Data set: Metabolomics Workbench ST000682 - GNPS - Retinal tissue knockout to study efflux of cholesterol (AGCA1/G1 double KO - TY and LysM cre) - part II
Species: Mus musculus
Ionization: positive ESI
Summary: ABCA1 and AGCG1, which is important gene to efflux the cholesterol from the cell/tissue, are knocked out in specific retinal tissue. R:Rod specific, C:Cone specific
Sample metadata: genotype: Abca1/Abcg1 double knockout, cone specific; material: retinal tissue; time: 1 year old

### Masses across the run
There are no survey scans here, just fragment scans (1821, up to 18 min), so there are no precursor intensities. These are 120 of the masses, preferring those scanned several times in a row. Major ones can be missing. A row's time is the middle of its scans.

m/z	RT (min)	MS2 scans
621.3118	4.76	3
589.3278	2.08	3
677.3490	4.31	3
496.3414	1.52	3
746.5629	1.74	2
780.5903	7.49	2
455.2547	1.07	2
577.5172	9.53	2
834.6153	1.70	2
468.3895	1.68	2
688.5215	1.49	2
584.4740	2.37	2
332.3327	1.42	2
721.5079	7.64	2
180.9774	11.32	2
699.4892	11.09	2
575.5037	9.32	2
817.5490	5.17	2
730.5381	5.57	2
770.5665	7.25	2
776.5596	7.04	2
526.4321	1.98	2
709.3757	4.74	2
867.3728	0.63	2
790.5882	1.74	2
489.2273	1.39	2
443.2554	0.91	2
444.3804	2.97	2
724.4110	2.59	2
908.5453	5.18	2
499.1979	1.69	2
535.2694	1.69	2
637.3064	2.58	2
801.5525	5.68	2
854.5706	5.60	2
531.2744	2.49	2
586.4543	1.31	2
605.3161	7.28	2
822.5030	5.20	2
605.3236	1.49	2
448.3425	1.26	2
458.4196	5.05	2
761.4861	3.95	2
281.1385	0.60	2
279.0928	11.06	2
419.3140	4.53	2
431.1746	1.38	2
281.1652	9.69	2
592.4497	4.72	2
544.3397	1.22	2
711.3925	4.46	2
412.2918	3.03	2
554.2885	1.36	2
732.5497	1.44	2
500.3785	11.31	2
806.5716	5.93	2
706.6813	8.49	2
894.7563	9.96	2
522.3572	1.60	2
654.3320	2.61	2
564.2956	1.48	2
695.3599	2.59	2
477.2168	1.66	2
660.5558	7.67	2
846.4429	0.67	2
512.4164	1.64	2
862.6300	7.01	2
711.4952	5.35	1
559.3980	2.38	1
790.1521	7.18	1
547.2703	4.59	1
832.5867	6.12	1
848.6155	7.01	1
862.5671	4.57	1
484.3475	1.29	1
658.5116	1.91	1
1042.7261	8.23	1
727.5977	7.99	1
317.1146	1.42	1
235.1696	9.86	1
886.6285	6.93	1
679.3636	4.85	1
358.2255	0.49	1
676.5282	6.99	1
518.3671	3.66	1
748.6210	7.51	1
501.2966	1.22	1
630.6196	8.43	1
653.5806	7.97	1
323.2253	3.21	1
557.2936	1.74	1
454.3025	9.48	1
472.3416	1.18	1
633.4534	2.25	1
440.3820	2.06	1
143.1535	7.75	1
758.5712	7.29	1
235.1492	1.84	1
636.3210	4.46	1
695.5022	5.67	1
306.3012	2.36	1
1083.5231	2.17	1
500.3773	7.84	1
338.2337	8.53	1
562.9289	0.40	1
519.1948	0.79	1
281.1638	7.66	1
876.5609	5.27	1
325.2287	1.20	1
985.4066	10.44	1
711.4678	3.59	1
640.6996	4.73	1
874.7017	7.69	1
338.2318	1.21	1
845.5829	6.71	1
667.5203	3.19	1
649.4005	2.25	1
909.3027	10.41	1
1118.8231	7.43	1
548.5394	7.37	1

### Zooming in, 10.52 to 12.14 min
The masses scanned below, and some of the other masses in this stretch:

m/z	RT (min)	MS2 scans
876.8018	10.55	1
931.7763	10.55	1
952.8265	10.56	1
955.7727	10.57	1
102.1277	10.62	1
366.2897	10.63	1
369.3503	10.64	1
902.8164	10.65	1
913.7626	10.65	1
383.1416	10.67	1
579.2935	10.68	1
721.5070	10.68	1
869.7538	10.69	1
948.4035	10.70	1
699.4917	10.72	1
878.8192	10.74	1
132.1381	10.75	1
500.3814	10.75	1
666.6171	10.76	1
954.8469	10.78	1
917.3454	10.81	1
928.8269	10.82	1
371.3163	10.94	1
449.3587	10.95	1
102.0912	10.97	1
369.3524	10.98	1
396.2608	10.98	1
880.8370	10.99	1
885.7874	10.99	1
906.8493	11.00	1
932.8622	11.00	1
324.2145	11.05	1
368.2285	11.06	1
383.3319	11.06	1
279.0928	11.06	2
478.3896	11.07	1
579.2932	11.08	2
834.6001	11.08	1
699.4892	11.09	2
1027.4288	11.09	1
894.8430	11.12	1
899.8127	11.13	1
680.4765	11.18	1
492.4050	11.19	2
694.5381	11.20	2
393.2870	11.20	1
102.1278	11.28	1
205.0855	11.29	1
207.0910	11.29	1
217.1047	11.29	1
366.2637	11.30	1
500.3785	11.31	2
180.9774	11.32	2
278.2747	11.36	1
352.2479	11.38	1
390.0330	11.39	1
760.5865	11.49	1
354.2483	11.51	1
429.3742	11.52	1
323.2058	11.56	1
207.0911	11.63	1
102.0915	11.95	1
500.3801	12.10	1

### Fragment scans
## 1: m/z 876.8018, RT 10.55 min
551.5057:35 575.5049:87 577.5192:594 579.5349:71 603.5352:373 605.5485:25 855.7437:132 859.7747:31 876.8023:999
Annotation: Lipid: TG 52:2 (C55H102O6, [M+NH4]+).
Fragment ions:
- 876.8023 C55H106NO6+ (precursor)
- 859.7747 C55H103O6+
- 605.5485 C39H73O4+
- 603.5352 C39H71O4+
- 579.5349 C37H71O4+
- 577.5192 C37H69O4+
- 575.5049 C37H67O4+
- 551.5057 C35H67O4+

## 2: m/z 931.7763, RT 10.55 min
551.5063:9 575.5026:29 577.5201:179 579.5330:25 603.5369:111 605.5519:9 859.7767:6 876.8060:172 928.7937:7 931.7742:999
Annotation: Ion formula probably C59H104NaO6+.
Fragment ions:
- 931.7742 C59H104NaO6+ (precursor)
- 605.5519 C39H73O4+
- 603.5369 C39H71O4+
- 577.5201 C37H69O4+
- 551.5063 C35H67O4+

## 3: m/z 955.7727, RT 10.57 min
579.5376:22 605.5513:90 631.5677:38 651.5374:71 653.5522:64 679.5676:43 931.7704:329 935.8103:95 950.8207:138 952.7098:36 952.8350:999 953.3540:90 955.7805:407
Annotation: Ion formula probably C61H104NaO6+. This scan alone may not settle the call. Some main peaks are unassigned, so the spectrum may be mixed.

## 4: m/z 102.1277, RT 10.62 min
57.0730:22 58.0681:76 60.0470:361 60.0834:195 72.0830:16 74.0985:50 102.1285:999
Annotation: Ion formula probably C6H16N+.

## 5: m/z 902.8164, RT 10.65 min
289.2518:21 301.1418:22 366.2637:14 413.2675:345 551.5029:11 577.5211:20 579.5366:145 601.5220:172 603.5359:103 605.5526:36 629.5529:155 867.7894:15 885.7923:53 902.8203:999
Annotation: Lipid: TG 54:3 (C57H104O6, [M+NH4]+).
Fragment ions:
- 902.8203 C57H108NO6+ (precursor)
- 885.7923 C57H105O6+
- 629.5529 C41H73O4+
- 605.5526 C39H73O4+
- 603.5359 C39H71O4+
- 601.5220 C39H69O4+
- 579.5366 C37H71O4+
- 577.5211 C37H69O4+
- 413.2675 C26H37O4+
- 366.2637 C21H36NO4+
- 301.1418 C18H21O4+
- 289.2518 C20H33O+

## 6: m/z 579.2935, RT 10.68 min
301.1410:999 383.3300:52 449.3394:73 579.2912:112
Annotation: Ion formula C32H44NaO8+; adduct and structure open. Confidence 0.93.
Fragment ions:
- 579.2912 C32H44NaO8+ (precursor)
- 301.1410 C16H22NaO4+

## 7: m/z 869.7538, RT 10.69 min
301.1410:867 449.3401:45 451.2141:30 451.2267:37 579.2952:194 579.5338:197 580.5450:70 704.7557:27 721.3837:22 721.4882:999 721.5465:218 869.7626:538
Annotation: Ion formula probably C54H102NaO6+. Another ion of the same compound would help confirm this.

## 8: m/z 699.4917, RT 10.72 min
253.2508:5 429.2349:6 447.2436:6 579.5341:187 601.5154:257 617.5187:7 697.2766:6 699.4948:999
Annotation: Likely formula C37H73O8P ([M+Na]+, ion C37H73NaO8P+). Confidence 0.99. Likely class: Glycerophospholipids.
Fragment ions:
- 699.4948 C37H73NaO8P+ (precursor)
- 601.5154 C37H70NaO4+
- 579.5341 C35H72NaO4+

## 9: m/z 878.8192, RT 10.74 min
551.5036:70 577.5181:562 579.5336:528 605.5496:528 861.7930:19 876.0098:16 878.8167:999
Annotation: [M+NH4]+ of TG 52:1, C55H104O6 (rule-based lipid annotation).
Fragment ions:
- 878.8167 C55H108NO6+ (precursor)
- 605.5496 C39H73O4+
- 579.5336 C37H71O4+
- 577.5181 C37H69O4+
- 551.5036 C35H67O4+

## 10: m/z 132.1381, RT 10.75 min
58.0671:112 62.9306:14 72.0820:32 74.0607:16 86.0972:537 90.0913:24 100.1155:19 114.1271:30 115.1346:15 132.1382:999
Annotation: Likely formula C7H17NO ([M+H]+, ion C7H18NO+). Confidence 0.78. Likely class: Organonitrogen compounds.
Structure candidates for C7H17NO [M+H]+, most likely first:
- N-methyl-N-propylpropan-1-amine oxide, CCC[N+](C)([O-])CCC (in silico) (0.13)
- none of these (0.87)
Fragment ions:
- 132.1382 C7H18NO+ (precursor)
- 114.1271 C7H16N+
- 90.0913 C4H12NO+
- 86.0972 C5H12N+

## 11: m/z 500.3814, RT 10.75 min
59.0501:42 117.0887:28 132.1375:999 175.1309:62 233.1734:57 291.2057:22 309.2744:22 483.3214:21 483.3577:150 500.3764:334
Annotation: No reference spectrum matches. Candidate ion formulas, none certain: C28H51N3NaO3+ 0.28. By mass alone: 132.1375 C7H18NO+.

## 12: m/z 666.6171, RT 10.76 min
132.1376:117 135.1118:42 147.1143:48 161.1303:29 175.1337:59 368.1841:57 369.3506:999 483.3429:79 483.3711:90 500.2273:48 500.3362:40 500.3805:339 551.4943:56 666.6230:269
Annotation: Ion formula C45H80NO2+; adduct and structure open. Confidence 0.97. Likely class: Steroids and steroid derivatives.
Fragment ions:
- 666.6230 C45H80NO2+ (precursor)
- 369.3506 C27H45+

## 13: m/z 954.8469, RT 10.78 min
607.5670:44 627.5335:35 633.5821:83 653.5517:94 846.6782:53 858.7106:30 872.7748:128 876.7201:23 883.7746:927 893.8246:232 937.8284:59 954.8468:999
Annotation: Ion formula C61H112NO6+; adduct and structure open. Confidence 0.98. Likely class: Glycerolipids.
Fragment ions:
- 954.8468 C61H112NO6+ (precursor)
- 893.8246 C59H107NO4+•
- 883.7746 C57H103O6+
- 872.7748 C55H102NO6+
- 653.5517 C43H73O4+
- 633.5821 C41H77O4+
- 607.5670 C39H75O4+

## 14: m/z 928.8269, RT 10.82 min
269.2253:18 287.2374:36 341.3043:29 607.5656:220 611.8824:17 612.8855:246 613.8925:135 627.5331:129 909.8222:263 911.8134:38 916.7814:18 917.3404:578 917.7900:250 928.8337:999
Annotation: Ion formula C59H110NO6+; adduct and structure open. This scan alone may not settle the call.

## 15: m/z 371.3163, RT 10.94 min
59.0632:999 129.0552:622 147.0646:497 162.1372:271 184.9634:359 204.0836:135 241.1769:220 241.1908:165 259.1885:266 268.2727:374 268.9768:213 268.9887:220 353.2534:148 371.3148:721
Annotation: Ion formula probably C22H43O4+.

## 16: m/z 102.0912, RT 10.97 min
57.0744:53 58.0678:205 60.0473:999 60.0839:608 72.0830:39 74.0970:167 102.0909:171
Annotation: Ion formula probably C5H12NO+.

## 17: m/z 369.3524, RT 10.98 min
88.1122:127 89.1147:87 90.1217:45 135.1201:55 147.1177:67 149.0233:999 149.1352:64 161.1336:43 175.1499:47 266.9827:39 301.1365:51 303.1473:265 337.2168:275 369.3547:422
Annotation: Ion formula C27H45+; adduct and structure open. This scan alone may not settle the call. Some main peaks are unassigned, so the spectrum may be mixed.

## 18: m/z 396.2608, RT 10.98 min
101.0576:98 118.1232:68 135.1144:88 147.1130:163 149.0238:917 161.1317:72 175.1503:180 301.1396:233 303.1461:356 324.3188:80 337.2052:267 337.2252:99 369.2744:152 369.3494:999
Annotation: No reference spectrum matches. No confident formula. By mass alone: 161.1317 C12H17+, 118.1232 C6H16NO+.

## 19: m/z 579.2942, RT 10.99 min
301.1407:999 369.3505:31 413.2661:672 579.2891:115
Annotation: Ion formula probably C32H44NaO8+. Confidence 0.89. Likely class: Benzene and substituted derivatives.
Fragment ions:
- 579.2891 C32H44NaO8+ (precursor)
- 301.1407 C16H22NaO4+

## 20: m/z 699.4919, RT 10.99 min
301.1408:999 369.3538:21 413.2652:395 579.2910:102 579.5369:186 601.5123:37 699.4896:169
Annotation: Probably PA 34:0, C37H73O8P, as [M+Na]+. Confidence 0.70.
Fragment ions:
- 699.4896 C37H73NaO8P+ (precursor)
- 413.2652 C19H42O7P+

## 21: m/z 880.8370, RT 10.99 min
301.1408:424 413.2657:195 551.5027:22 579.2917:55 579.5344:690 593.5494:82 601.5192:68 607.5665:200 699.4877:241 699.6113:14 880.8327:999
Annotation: Lipid: TG 52:0 (C55H106O6, [M+NH4]+).
Fragment ions:
- 880.8327 C55H110NO6+ (precursor)
- 607.5665 C39H75O4+
- 593.5494 C38H73O4+
- 579.5344 C37H71O4+

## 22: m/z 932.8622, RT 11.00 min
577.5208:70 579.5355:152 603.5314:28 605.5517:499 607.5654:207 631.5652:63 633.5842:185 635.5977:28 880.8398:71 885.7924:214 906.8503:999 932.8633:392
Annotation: Ion formula C59H114NO6+; adduct and structure open. Confidence 0.97. Likely class: Glycerolipids.
Fragment ions:
- 932.8633 C59H114NO6+ (precursor)
- 906.8503 C57H112NO6+
- 633.5842 C41H77O4+
- 631.5652 C41H75O4+
- 607.5654 C39H75O4+
- 605.5517 C39H73O4+
- 579.5355 C37H71O4+
- 577.5208 C37H69O4+

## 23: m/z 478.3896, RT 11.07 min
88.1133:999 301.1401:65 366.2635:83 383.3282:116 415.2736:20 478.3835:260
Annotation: Ion formula probably C29H52NO4+. This scan alone may not settle the call.

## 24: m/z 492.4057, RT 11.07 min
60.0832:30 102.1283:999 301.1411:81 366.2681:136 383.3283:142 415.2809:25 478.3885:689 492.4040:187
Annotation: Ion formula probably C30H54NO4+. Confidence 0.50.
Fragment ions:
- 492.4040 C30H54NO4+ (precursor)
- 478.3885 C29H52NO4+
- 102.1283 C6H16N+

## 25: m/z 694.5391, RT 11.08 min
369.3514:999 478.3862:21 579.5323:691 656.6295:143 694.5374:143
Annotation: Likely formula C37H73O8P ([M+NH4]+, ion C37H77NO8P+). Confidence 0.84. Likely class: Glycerophospholipids. This scan alone may not settle the call.
Fragment ions:
- 694.5374 C37H77NO8P+ (precursor)
- 369.3514 C27H45+

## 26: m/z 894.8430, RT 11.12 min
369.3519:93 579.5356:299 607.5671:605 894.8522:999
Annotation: Likely formula C56H108O6 ([M+NH4]+, ion C56H112NO6+). Confidence 1.00. Likely class: Glycerolipids.
Fragment ions:
- 894.8522 C56H112NO6+ (precursor)
- 607.5671 C39H75O4+
- 579.5356 C37H71O4+
- 369.3519 C27H45+

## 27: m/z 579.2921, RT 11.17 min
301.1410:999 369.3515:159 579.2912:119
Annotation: Ion formula probably C32H44NaO8+. Confidence 0.82.
Fragment ions:
- 579.2912 C32H44NaO8+ (precursor)
- 301.1410 C16H22NaO4+

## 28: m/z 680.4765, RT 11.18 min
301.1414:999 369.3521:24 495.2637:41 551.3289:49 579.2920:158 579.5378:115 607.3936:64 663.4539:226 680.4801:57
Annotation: Formula C37H72NO5P ([M+K]+), rings plus double bonds: 3. No structure assigned.
Fragment ions:
- 680.4801 C37H72KNO5P+ (precursor)
- 663.4539 C37H69KO5P+
- 551.3289 C29H53KO5P+
- 495.2637 C25H45KO5P+

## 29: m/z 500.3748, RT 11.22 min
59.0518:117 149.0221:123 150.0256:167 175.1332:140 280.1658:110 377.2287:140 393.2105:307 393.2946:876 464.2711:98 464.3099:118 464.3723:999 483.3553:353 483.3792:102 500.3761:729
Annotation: Ion formula probably C31H50NO4+.

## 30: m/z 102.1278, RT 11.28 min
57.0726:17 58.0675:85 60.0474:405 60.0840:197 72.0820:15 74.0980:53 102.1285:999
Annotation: Ion formula probably C6H16N+.

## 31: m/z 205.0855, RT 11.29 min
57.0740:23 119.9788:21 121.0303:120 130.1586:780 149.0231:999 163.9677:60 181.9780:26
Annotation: [M+H-H2O]+ of C12H14O4; best candidate, uncertain: Monobutyl phthalate, CCCCOC(=O)c1ccccc1C(=O)O. Confidence 0.52. Likely class: Benzene and substituted derivatives.
Structure candidates for C12H14O4 [M+H-H2O]+, most likely first:
- Monobutyl phthalate, CCCCOC(=O)c1ccccc1C(=O)O (0.52)
- none of these (0.48)
Fragment ions:
- 149.0231 C8H5O3+

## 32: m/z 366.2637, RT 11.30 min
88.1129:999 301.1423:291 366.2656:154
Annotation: Ion formula probably C21H36NO4+. Confidence 0.54.
Structure candidates for C21H32O4 [M+NH4]+, most likely first:
- CC(=O)C1(O)CCC2C3CCC4CC(O)CCC4(C)C3C(=O)CC21C (0.28)
- none of these (0.72)
Fragment ions:
- 366.2656 C21H36NO4+ (precursor)
- 88.1129 C5H14N+

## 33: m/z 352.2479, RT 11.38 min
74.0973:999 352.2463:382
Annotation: Ion formula C20H34NO4+; adduct and structure open. Confidence 0.95.
Fragment ions:
- 352.2463 C20H34NO4+ (precursor)
- 74.0973 C4H12N+

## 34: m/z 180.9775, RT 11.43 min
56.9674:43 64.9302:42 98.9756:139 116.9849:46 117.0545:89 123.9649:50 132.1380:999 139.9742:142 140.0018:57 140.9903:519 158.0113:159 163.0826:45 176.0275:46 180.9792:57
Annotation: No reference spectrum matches. No confident formula.

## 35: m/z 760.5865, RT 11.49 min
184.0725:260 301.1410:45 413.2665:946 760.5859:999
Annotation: Likely formula C42H82NO8P ([M+H]+, ion C42H83NO8P+). Confidence 0.87. Likely class: Glycerophospholipids.
Fragment ions:
- 760.5859 C42H83NO8P+ (precursor)
- 301.1410 C11H26O7P+
- 184.0725 C5H15NO4P+

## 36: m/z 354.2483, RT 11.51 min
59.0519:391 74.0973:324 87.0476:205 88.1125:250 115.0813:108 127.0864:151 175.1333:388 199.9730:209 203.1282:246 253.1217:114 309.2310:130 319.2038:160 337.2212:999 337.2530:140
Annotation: Ion formula probably C16H36NO7+. The call may need more than this one scan. Confidence 0.61.
Fragment ions:
- 337.2212 C16H33O7+
- 175.1333 C9H19O3+

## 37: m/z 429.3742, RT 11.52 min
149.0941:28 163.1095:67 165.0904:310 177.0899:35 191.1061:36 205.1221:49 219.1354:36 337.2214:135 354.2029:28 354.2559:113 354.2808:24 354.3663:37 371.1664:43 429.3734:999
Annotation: Ion formula probably C29H49O2+.

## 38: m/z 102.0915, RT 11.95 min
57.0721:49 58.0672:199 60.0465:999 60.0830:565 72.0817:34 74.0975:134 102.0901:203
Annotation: Ion formula probably C5H12NO+.

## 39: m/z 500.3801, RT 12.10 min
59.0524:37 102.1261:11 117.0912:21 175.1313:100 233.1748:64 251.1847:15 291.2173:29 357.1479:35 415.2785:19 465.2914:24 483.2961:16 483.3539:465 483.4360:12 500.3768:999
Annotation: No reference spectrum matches. No confident formula. Precursor loses NH3 to 483.3539.

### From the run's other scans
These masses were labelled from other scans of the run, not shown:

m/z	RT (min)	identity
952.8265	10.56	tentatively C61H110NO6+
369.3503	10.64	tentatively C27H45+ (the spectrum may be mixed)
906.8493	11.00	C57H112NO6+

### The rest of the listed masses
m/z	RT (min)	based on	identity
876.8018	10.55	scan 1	TG 52:2, C55H102O6 [M+NH4]+
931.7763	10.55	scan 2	tentatively C59H104NaO6+
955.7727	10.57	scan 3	tentatively C61H104NaO6+ (the spectrum may be mixed)
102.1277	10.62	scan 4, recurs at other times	tentatively C6H16N+ (perhaps background, or a peak's tail)
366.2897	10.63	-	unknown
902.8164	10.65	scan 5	TG 54:3, C57H104O6 [M+NH4]+
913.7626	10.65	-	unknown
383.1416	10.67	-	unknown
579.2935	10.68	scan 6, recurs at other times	C32H44NaO8+ (perhaps background, or a peak's tail)
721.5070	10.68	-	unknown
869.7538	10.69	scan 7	tentatively C54H102NaO6+
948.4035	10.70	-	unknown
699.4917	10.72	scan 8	probably C37H73O8P [M+Na]+
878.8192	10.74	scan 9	TG 52:1, C55H104O6 [M+NH4]+
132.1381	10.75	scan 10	probably C7H17NO [M+H]+
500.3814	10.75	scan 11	unknown
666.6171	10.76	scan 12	C45H80NO2+
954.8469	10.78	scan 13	C61H112NO6+
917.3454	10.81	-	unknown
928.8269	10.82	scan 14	probably C59H110NO6+
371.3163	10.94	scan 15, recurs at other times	tentatively C22H43O4+ (perhaps background, or a peak's tail)
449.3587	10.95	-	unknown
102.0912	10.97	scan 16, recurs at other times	tentatively C5H12NO+ (perhaps background, or a peak's tail)
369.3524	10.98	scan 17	probably C27H45+ (the spectrum may be mixed)
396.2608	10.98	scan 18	unknown
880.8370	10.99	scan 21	TG 52:0, C55H106O6 [M+NH4]+
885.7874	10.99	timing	probably [M+Na]+ of the molecule that gives 880.8370 (TG 52:0)
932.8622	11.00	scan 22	C59H114NO6+
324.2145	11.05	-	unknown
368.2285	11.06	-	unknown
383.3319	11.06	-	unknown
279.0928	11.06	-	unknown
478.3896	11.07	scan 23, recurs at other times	tentatively C29H52NO4+ (perhaps background, or a peak's tail)
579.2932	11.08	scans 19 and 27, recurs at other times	tentatively C32H44NaO8+ (perhaps background, or a peak's tail)
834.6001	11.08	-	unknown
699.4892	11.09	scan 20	likely PA 34:0, C37H73O8P [M+Na]+
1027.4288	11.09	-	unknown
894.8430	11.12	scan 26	probably C56H108O6 [M+NH4]+
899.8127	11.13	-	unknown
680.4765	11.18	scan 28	probably C37H72NO5P [M+K]+
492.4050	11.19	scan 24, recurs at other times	tentatively C30H54NO4+ (perhaps background, or a peak's tail)
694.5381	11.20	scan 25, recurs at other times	probably C37H73O8P [M+NH4]+ (perhaps background, or a peak's tail)
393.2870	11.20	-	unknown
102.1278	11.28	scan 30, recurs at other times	tentatively C6H16N+ (perhaps background, or a peak's tail)
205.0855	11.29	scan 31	tentatively Monobutyl phthalate, C12H14O4 [M+H-H2O]+, usually a lab contaminant
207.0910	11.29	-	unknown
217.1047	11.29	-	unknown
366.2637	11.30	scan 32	tentatively C21H36NO4+
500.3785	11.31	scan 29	tentatively C31H50NO4+
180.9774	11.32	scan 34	unknown
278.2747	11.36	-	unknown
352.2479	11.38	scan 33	C20H34NO4+
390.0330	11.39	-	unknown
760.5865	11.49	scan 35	probably C42H82NO8P [M+H]+
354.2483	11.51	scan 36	tentatively C16H36NO7+
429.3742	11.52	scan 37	tentatively C29H49O2+
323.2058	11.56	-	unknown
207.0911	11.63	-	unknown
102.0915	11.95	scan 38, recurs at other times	tentatively C5H12NO+ (perhaps background, or a peak's tail)
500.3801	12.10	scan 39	unknown

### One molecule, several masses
- At 10.99 min, 2 masses probably come from one molecule, TG 52:0 (C55H106O6): 880.8370 [M+NH4]+ and 885.7874 [M+Na]+.